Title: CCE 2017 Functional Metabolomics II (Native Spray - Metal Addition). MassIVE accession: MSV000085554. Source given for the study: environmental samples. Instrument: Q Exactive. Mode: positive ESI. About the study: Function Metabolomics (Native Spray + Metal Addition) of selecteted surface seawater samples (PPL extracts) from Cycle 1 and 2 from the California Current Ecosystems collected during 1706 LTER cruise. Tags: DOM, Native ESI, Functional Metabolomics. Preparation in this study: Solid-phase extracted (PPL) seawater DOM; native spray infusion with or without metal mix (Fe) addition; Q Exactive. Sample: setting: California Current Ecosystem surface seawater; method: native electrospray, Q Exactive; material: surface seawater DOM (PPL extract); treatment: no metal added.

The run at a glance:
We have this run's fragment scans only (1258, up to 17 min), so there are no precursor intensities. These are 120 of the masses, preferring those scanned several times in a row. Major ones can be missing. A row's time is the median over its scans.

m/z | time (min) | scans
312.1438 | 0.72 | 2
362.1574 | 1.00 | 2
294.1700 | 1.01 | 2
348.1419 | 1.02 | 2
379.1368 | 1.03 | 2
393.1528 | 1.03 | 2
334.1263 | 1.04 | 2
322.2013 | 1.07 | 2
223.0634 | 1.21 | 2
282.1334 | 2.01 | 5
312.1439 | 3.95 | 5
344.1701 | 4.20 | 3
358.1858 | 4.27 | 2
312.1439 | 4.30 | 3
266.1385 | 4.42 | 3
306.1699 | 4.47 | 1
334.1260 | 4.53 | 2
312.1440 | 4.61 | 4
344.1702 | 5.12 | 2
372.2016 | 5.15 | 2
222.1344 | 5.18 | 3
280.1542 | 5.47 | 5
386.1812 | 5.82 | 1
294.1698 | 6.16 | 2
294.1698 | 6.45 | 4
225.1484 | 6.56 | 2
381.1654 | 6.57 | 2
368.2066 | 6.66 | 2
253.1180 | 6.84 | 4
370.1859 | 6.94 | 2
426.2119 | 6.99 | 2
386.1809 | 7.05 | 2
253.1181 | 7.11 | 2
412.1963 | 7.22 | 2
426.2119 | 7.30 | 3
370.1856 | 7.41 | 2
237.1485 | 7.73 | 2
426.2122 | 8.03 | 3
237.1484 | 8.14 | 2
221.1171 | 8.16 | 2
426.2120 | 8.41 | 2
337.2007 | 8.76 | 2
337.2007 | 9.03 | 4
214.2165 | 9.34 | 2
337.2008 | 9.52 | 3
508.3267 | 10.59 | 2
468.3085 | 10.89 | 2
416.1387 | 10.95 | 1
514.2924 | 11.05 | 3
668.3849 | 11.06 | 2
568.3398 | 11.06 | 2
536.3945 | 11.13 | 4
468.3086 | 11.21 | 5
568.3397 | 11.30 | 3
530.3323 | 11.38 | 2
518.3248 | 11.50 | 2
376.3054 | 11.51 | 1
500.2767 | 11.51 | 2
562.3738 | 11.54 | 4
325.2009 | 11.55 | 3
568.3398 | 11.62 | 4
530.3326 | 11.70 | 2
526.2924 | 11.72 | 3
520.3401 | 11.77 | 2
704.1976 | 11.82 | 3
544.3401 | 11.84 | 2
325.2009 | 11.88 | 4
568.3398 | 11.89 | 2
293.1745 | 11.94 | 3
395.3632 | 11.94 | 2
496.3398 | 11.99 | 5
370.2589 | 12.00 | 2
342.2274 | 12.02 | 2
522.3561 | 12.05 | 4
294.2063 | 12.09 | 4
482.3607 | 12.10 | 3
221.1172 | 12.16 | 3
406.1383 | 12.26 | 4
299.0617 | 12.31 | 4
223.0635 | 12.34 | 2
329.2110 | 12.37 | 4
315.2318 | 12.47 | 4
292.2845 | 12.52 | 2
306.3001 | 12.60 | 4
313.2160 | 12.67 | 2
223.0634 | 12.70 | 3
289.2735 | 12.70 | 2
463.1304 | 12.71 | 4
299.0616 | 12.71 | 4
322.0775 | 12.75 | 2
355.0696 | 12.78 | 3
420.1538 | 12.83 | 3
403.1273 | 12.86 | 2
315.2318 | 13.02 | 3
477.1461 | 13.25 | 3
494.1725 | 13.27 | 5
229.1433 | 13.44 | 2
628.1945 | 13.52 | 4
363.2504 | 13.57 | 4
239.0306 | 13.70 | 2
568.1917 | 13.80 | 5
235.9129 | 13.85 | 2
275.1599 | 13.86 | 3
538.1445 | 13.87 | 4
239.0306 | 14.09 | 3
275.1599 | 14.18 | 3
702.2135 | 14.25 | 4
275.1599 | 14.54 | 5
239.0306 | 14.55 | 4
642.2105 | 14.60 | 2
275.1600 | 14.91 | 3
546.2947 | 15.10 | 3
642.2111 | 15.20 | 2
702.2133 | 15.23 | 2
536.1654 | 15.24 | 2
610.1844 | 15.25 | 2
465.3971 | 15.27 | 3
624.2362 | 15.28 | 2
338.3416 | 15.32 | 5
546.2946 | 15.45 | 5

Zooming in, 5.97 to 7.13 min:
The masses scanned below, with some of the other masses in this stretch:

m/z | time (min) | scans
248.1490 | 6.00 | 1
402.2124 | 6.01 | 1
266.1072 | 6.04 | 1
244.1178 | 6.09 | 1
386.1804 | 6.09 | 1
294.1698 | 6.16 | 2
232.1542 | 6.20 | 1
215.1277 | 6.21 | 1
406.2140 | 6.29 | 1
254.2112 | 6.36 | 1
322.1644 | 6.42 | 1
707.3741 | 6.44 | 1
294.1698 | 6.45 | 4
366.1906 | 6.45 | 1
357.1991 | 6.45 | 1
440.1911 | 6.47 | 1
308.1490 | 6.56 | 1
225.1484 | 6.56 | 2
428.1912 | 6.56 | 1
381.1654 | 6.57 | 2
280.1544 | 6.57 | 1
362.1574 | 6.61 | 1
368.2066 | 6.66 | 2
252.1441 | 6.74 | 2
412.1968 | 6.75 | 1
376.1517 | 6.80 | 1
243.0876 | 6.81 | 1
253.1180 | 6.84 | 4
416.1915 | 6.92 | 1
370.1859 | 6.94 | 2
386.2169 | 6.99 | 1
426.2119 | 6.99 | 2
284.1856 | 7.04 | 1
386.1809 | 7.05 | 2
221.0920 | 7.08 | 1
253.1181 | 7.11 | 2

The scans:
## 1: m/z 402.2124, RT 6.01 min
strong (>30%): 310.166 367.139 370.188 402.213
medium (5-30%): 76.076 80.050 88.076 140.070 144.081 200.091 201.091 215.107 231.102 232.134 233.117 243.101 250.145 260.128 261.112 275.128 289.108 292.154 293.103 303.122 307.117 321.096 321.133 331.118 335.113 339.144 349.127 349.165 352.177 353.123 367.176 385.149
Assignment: Precursor loses CH4O to 370.188, H2O + NH3 to 367.176. Low-mass fragments fit 144.081 C10H10N+, 88.076 C4H10NO+, 80.050 C5H6N+, 76.076 C3H10NO+. No formula scored well. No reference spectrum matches.

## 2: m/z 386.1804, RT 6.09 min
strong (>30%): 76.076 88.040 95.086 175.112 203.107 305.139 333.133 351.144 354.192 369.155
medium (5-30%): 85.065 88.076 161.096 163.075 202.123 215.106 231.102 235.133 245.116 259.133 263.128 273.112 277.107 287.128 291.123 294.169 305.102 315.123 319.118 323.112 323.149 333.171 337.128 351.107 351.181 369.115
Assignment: Composition C18H28NO8+; not identified further. Estimated probability 0.99.
Peak assignments:
- 85.065: C5H9O+
- 95.086: C7H11+
- 161.096: C11H13O+
- 163.075: C10H11O2+
- 175.112: C12H15O+
- 202.123: C13H16NO+
- 203.107: C13H15O2+
- 235.133: C14H19O3+
- 259.133: C16H19O3+
- 263.128: C15H19O4+
- 277.107: C15H17O5+
- 287.128: C17H19O4+
- 291.123: C16H19O5+
- 305.102: C16H17O6+
- 305.139: C17H21O5+
- 315.123: C18H19O5+
- 319.118: C17H19O6+
- 323.149: C17H23O6+ (loss of CH5NO2)
- 333.133: C18H21O6+ (loss of 2 H2O + NH3)
- 337.128: C17H21O7+
- 351.144: C18H23O7+ (loss of H2O + NH3)
- 369.155: C18H25O8+ (loss of NH3)

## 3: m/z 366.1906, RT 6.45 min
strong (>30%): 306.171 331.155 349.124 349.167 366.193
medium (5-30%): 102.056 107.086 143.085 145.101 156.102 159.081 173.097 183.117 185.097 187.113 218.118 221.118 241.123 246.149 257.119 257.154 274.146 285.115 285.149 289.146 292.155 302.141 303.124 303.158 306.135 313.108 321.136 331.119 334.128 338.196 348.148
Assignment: Tentative composition C19H28NO6+. Estimated probability 0.88.
Peak assignments:
- 107.086: C8H11+
- 143.085: C11H11+
- 145.101: C11H13+
- 156.102: C8H14NO2+
- 159.081: C11H11O+
- 173.097: C12H13O+
- 183.117: C14H15+
- 185.097: C13H13O+
- 187.113: C13H15O+
- 218.118: C13H16NO2+
- 221.118: C13H17O3+
- 241.123: C16H17O2+
- 246.149: C15H20NO2+
- 257.119: C16H17O3+
- 257.154: C17H21O2+
- 274.146: C16H20NO3+ (loss of C3H8O3)
- 285.149: C18H21O3+
- 292.155: C16H22NO4+ (loss of C3H6O2)
- 302.141: C17H20NO4+
- 303.124: C17H19O5+
- 306.135: C16H20NO5+ (loss of C3H8O)
- 306.171: C17H24NO4+ (loss of C2H4O2)
- 321.136: C17H21O6+ (loss of C2H7N)
- 331.155: C19H23O5+ (loss of H2O + NH3)
- 349.167: C19H25O6+ (loss of NH3)
- 366.193: precursor

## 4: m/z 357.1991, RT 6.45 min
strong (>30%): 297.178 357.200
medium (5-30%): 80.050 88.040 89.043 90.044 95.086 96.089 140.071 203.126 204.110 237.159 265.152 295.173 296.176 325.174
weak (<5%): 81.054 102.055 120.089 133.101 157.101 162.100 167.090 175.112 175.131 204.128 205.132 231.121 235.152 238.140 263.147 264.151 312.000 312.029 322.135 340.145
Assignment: Precursor loses CH4O to 325.174, C2H4O2 to 297.178. Low-mass fragments fit 133.101 C10H13+, 102.055 C4H8NO2+, 95.086 C7H11+, 88.040 C3H6NO2+, 80.050 C5H6N+. No formula scored well. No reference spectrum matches.

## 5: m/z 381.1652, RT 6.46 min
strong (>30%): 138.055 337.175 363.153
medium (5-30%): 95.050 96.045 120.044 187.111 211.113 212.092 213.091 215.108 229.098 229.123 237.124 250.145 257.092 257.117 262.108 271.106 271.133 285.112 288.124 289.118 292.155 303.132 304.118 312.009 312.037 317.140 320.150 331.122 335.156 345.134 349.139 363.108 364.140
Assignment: Ion C18H25N2O7+, likely [M+H]+ of C18H24N2O7; structure open. Estimated probability 0.87.
Peak assignments:
- 95.050: C6H7O+
- 96.045: C5H6NO+
- 120.044: C7H6NO+
- 138.055: C7H8NO2+
- 211.113: C15H15O+
- 212.092: C10H14NO4+
- 213.091: C14H13O2+
- 215.108: C14H15O2+
- 229.098: C13H13N2O2+
- 229.123: C15H17O2+
- 237.124: C12H17N2O3+
- 250.145: C14H20NO3+
- 262.108: C14H16NO4+
- 271.133: C17H19O3+
- 285.112: C17H17O4+
- 288.124: C16H18NO4+ (loss of C2H7NO3)
- 289.118: C12H19NO7+•
- 292.155: C16H22NO4+ (loss of C2H3NO3)
- 303.132: C13H21NO7+•
- 320.150: C17H22NO5+ (loss of CH3NO2)
- 337.175: C17H25N2O5+ (loss of CO2)
- 364.140: C18H22NO7+ (loss of NH3)

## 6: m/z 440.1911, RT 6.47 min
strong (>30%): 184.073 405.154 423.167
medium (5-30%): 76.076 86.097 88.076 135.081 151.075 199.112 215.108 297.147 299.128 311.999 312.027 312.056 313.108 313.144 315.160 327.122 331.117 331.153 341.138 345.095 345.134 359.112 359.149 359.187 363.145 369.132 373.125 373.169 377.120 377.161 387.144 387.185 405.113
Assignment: Precursor loses NH3 to 423.167, H2O + NH3 to 405.154. Tentative formulas, best first: C21H30NO9+, score 0.78. If C21H30NO9+: assigned ions: 423.167 C21H27O9+, 405.154 C21H25O8+, 387.144 C21H23O7+, 377.161 C20H25O7+, 363.145 C19H23O7+, 359.149 C20H23O6+, 345.134 C19H21O6+, 341.138 C20H21O5+, 315.160 C19H23O4+, 313.144 C19H21O4+, 313.108 C18H17O5+, 299.128 C18H19O4+, 215.108 C14H15O2+, 199.112 C14H15O+, 151.075 C9H11O2+, 135.081 C9H11O+. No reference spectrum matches.

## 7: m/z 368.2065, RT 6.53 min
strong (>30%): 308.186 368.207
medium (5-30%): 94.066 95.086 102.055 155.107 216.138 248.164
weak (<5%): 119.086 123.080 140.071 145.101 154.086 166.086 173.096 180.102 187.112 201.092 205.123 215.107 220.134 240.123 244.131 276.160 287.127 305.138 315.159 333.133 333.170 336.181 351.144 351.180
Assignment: Ion C19H30NO6+, likely [M+H]+ of C19H29NO6; structure open. Estimated probability 0.79.
Peak assignments:
- 94.066: C6H8N+
- 95.086: C7H11+
- 102.055: C4H8NO2+
- 155.107: C9H15O2+
- 180.102: C10H14NO2+
- 205.123: C13H17O2+
- 216.138: C14H18NO+
- 248.164: C15H22NO2+
- 276.160: C16H22NO3+ (loss of C3H8O3)
- 308.186: C17H26NO4+ (loss of C2H4O2)
- 333.170: C19H25O5+ (loss of H2O + NH3)
- 368.207: precursor

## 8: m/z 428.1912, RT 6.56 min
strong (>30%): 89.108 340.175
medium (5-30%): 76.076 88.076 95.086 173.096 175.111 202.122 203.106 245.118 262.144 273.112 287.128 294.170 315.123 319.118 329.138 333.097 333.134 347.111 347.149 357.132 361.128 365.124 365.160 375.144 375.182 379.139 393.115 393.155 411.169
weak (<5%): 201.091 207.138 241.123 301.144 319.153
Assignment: Tentative composition C20H30NO9+. Estimated probability 0.79.
Peak assignments:
- 95.086: C7H11+
- 173.096: C12H13O+
- 201.091: C13H13O2+
- 202.122: C13H16NO+
- 207.138: C13H19O2+
- 245.118: C15H17O3+
- 262.144: C15H20NO3+
- 287.128: C17H19O4+
- 294.170: C16H24NO4+
- 301.144: C18H21O4+
- 315.123: C18H19O5+
- 319.118: C17H19O6+
- 329.138: C19H21O5+
- 333.097: C17H17O7+
- 333.134: C18H21O6+
- 340.175: C17H26NO6+ (loss of C3H4O3)
- 347.149: C19H23O6+
- 361.128: C19H21O7+
- 365.124: C18H21O8+
- 365.160: C19H25O7+ (loss of CH5NO2)
- 375.144: C20H23O7+ (loss of 2 H2O + NH3)
- 379.139: C19H23O8+
- 393.155: C20H25O8+ (loss of H2O + NH3)

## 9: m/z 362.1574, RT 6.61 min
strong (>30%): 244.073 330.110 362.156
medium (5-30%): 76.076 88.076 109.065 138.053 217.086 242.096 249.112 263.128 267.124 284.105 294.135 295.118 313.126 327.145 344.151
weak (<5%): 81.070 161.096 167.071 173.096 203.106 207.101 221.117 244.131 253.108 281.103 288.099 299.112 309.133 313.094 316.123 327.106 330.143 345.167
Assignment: Low-mass fragments fit 109.065 C7H9O+, 88.076 C4H10NO+, 81.070 C6H9+, 76.076 C3H10NO+. No formula scored well. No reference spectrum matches.

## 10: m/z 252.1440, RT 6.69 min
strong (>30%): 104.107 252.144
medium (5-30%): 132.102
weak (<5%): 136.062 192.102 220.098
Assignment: Ion C10H22NO6+, likely [M]+ of C10H22NO6; structure open. Estimated probability 0.79.
Chance of each structure for C10H22NO6 [M]+:
- C[N+](C)(C)CCOC(=O)C(O)C(O)C(O)CO (in silico): 0.20
- not listed: 0.80
Peak assignments:
- 104.107: C5H14NO+
- 132.102: C6H14NO2+
- 252.144: precursor

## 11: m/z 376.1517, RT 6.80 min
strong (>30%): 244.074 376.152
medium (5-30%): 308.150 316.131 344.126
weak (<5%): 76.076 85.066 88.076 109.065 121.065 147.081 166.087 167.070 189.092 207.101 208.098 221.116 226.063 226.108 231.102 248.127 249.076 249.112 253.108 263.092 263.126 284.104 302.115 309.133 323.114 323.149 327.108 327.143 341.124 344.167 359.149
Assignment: Precursor loses CH4O to 344.126, C2H4O2 to 316.131. Low-mass fragments fit 76.076 C3H10NO+. Tentative formulas, best first: C16H27NO7P+, score 0.12. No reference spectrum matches.

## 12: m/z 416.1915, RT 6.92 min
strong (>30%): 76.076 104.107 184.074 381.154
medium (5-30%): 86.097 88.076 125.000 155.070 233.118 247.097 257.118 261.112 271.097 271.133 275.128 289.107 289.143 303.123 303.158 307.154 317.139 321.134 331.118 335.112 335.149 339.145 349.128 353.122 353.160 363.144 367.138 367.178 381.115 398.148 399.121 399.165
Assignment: Precursor loses NH3 to 399.165. Low-mass fragments fit 104.107 C5H14NO+, 88.076 C4H10NO+, 86.097 C5H12N+, 76.076 C3H10NO+. Commonly read as 104.107 (choline), though other structures fit. No formula scored well. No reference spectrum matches.

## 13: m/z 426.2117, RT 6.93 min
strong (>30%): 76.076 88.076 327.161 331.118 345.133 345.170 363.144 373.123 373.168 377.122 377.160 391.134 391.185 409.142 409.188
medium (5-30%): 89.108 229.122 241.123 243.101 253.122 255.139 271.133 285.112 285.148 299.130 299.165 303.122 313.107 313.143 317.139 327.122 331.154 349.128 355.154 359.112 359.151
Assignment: Composition C21H32NO8+; not identified further. Estimated probability 0.98.
Peak assignments:
- 229.122: C15H17O2+
- 285.148: C18H21O3+
- 299.130: C18H19O4+
- 299.165: C19H23O3+
- 313.107: C18H17O5+
- 313.143: C19H21O4+
- 317.139: C18H21O5+
- 327.161: C20H23O4+
- 331.118: C18H19O6+
- 331.154: C19H23O5+
- 345.133: C19H21O6+
- 345.170: C20H25O5+
- 349.128: C18H21O7+
- 355.154: C21H23O5+
- 359.151: C20H23O6+
- 363.144: C19H23O7+
- 373.168: C21H25O6+ (loss of 2 H2O + NH3)
- 377.160: C20H25O7+
- 409.188: C21H29O8+ (loss of NH3)

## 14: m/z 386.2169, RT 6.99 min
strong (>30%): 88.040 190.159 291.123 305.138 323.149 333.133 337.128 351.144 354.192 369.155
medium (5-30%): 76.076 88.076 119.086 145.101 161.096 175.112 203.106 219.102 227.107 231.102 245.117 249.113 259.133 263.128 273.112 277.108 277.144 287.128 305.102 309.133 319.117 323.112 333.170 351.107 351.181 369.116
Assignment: Tentative composition C19H32NO7+. The call may need more than this one scan. Estimated probability 0.57.
Peak assignments:
- 76.076: C3H10NO+
- 88.040: C3H6NO2+
- 88.076: C4H10NO+
- 119.086: C9H11+
- 145.101: C11H13+
- 161.096: C11H13O+
- 175.112: C12H15O+
- 190.159: C13H20N+
- 259.133: C16H19O3+
- 273.112: C16H17O4+
- 277.144: C16H21O4+
- 287.128: C17H19O4+
- 291.123: C16H19O5+
- 305.138: C17H21O5+
- 309.133: C16H21O6+
- 323.149: C17H23O6+
- 333.170: C19H25O5+ (loss of 2 H2O + NH3)
- 351.181: C19H27O6+ (loss of H2O + NH3)
- 354.192: C18H28NO6+ (loss of CH4O)

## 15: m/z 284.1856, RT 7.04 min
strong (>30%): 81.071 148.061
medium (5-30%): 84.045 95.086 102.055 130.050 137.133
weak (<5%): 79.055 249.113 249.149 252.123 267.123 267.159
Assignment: [M]+, C15H26NO4, C(CC=C(C)C)C(C)=CC[NH2+]C(CCC(=O)O)C(=O)O, N-geranyl-L-glutamic acid [level 2]. Class: Organic acids and derivatives / Carboxylic acids and derivatives.
Peak assignments:
- 79.055: C6H7+
- 81.071: C6H9+
- 84.045: C4H6NO+
- 95.086: C7H11+
- 102.055: C4H8NO2+
- 130.050: C5H8NO3+
- 137.133: C10H17+
- 148.061: C5H10NO4+

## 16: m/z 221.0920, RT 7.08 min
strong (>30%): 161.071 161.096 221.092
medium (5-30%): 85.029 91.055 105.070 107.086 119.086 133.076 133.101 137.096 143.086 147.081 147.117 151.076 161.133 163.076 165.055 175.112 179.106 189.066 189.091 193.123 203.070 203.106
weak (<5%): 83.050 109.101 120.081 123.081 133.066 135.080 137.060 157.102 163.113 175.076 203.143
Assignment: Tentative composition C11H13N2O3+. Estimated probability 0.63.
Peak assignments:
- 83.050: C5H7O+
- 85.029: C4H5O2+
- 91.055: C7H7+
- 105.070: C8H9+
- 107.086: C8H11+
- 119.086: C9H11+
- 133.066: C9H9O+ (loss of C2H4N2O2)
- 133.076: C8H9N2+ (loss of C3H4O3)
- 133.101: C10H13+ (loss of CN2O3)
- 137.060: C8H9O2+ (loss of C3H4N2O)
- 137.096: C9H13O+ (loss of C2N2O2)
- 147.081: C10H11O+ (loss of CH2N2O2)
- 151.076: C9H11O2+ (loss of C2H2N2O)
- 161.071: C9H9N2O+ (loss of C2H4O2)
- 165.055: C9H9O3+ (loss of C2H4N2)
- 189.066: C10H9N2O2+ (loss of CH4O)
- 221.092: precursor

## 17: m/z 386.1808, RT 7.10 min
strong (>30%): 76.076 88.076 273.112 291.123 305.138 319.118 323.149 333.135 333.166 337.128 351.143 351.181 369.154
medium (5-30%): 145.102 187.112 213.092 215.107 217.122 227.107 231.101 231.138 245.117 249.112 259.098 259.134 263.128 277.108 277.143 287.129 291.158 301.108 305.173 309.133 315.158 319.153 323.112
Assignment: Composition C18H28NO8+; not identified further. Estimated probability 1.00.
Peak assignments:
- 145.102: C11H13+
- 187.112: C13H15O+
- 217.122: C14H17O2+
- 227.107: C15H15O2+
- 231.138: C15H19O2+
- 249.112: C14H17O4+
- 259.098: C15H15O4+
- 259.134: C16H19O3+
- 263.128: C15H19O4+
- 273.112: C16H17O4+
- 277.108: C15H17O5+
- 277.143: C16H21O4+
- 287.129: C17H19O4+
- 291.123: C16H19O5+
- 301.108: C17H17O5+
- 305.138: C17H21O5+
- 309.133: C16H21O6+ (loss of C2H7NO2)
- 319.118: C17H19O6+
- 323.149: C17H23O6+ (loss of CH5NO2)
- 333.135: C18H21O6+ (loss of 2 H2O + NH3)
- 337.128: C17H21O7+
- 369.154: C18H25O8+ (loss of NH3)

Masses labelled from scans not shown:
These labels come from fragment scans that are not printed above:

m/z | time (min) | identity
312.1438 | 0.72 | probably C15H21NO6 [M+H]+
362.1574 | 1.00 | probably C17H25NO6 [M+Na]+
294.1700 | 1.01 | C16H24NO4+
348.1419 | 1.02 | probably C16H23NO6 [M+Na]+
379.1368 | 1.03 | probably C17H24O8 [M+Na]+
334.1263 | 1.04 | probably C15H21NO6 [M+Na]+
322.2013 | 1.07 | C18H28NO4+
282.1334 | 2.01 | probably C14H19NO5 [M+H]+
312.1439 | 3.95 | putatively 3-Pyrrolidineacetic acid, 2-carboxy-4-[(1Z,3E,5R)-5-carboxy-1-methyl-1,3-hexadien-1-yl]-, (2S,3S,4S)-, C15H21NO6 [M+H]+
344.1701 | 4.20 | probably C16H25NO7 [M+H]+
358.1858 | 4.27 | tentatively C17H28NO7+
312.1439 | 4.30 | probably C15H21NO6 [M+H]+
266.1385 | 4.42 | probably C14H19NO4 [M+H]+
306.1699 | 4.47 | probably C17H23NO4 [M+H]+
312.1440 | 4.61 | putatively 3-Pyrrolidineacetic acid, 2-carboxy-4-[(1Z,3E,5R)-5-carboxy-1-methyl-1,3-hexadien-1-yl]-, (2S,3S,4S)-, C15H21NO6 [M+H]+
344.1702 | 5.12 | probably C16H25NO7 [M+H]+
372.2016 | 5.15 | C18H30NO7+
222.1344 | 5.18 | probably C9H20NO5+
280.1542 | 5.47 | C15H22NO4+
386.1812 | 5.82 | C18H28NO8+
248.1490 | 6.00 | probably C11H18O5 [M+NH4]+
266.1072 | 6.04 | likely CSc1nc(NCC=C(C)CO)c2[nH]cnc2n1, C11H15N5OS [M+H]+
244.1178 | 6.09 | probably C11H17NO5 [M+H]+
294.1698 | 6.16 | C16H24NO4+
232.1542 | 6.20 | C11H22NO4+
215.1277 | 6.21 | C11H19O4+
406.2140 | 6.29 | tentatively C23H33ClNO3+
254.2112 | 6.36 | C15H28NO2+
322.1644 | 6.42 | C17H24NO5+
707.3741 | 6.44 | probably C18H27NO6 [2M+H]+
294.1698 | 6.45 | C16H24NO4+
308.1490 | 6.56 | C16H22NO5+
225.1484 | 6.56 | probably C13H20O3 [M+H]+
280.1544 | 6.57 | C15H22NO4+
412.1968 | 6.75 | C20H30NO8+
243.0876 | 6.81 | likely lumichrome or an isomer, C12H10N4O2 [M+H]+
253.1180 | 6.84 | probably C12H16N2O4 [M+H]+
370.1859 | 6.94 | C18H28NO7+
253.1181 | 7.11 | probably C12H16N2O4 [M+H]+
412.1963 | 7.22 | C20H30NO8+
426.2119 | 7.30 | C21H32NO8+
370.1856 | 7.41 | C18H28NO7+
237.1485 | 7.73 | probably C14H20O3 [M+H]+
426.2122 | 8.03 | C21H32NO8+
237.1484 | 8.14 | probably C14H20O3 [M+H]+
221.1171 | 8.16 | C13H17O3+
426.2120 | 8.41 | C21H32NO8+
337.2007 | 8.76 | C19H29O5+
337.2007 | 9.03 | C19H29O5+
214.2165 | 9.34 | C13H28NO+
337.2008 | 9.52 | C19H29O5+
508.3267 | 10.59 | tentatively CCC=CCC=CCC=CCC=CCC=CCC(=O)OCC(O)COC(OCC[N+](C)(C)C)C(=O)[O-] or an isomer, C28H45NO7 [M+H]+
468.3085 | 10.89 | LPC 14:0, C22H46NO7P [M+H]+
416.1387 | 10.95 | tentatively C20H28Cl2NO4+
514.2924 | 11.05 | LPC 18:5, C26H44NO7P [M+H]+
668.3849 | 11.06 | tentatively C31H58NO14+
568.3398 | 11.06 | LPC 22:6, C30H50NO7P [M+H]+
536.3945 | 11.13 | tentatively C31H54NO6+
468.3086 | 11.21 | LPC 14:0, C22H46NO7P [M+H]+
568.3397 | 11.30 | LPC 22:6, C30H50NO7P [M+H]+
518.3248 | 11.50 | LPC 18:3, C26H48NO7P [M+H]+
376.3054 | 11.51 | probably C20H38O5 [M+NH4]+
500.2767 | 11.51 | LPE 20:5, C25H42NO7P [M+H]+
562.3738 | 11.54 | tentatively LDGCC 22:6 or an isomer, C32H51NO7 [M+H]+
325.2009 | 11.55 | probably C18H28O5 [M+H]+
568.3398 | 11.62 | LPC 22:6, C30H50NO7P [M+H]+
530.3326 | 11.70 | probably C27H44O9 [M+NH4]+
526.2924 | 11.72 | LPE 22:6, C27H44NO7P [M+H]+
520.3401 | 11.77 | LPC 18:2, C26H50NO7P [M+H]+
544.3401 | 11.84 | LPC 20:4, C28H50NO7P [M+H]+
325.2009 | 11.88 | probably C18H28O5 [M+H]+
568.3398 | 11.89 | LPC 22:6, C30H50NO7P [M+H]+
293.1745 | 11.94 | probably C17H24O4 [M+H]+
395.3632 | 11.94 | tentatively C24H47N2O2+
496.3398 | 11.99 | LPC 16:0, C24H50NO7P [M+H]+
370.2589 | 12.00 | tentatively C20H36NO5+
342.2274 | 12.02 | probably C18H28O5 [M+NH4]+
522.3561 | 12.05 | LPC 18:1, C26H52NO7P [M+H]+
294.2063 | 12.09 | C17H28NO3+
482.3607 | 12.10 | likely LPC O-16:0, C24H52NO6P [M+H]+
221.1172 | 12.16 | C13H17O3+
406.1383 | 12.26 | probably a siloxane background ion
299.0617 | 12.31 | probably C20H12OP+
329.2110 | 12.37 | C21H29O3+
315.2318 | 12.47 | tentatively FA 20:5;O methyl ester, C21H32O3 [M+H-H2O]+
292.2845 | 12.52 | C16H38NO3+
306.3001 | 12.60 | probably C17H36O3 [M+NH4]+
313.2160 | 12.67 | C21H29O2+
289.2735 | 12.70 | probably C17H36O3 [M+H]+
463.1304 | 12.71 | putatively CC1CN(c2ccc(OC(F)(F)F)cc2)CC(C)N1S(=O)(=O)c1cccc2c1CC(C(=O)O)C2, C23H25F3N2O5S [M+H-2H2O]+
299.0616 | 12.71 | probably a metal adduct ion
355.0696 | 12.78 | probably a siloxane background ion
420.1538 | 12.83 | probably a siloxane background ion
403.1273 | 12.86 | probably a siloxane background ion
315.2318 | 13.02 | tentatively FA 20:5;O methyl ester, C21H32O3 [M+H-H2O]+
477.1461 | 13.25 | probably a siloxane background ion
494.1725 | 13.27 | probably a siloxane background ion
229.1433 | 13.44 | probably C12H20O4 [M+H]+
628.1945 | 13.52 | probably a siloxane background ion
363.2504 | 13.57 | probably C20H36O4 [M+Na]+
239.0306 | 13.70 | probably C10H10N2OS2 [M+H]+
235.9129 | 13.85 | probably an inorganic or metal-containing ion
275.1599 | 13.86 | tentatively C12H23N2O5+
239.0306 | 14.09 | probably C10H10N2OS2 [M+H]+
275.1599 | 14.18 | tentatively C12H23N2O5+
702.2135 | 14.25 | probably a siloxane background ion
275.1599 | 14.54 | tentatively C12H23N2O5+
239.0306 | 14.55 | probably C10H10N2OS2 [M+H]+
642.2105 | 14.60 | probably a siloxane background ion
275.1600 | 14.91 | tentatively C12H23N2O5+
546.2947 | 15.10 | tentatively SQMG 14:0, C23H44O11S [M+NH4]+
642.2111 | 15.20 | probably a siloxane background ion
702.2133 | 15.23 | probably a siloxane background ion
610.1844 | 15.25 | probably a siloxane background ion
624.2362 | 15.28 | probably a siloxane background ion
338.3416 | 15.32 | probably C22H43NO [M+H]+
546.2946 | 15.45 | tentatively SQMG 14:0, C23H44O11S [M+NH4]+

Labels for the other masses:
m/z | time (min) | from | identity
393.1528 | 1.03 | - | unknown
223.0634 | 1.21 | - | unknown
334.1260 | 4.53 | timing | probably [M+Na]+ of the molecule that gives 312.1440 (C15H21NO6)
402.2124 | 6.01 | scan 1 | unknown
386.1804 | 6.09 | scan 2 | C18H28NO8+
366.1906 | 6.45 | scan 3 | tentatively C19H28NO6+
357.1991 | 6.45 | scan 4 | unknown
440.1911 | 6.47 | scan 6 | unknown
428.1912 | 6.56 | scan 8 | tentatively C20H30NO9+
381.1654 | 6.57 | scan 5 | probably C18H24N2O7 [M+H]+
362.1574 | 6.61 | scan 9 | unknown
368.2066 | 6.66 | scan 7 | probably C19H29NO6 [M+H]+
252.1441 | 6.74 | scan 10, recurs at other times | probably C10H22NO6 [M]+ (perhaps background, or a peak's tail)
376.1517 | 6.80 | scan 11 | unknown
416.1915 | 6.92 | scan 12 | unknown
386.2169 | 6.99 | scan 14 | tentatively C19H32NO7+
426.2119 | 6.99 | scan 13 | C21H32NO8+
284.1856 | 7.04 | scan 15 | putatively N-geranyl-L-glutamic acid, C15H26NO4 [M]+
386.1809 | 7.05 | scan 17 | C18H28NO8+
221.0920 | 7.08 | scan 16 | tentatively C11H13N2O3+
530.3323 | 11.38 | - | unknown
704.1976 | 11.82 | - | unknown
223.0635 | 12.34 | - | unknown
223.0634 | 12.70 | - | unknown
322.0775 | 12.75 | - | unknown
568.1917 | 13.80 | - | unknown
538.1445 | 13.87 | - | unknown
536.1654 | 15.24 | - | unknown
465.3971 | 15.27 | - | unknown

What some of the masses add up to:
- At 4.61 min, 2 masses probably come from one molecule, putatively 3-Pyrrolidineacetic acid, 2-carboxy-4-[(1Z,3E,5R)-5-carboxy-1-methyl-1,3-hexadien-1-yl]-, (2S,3S,4S)- (C15H21NO6): 312.1440 [M+H]+ and 334.1260 [M+Na]+.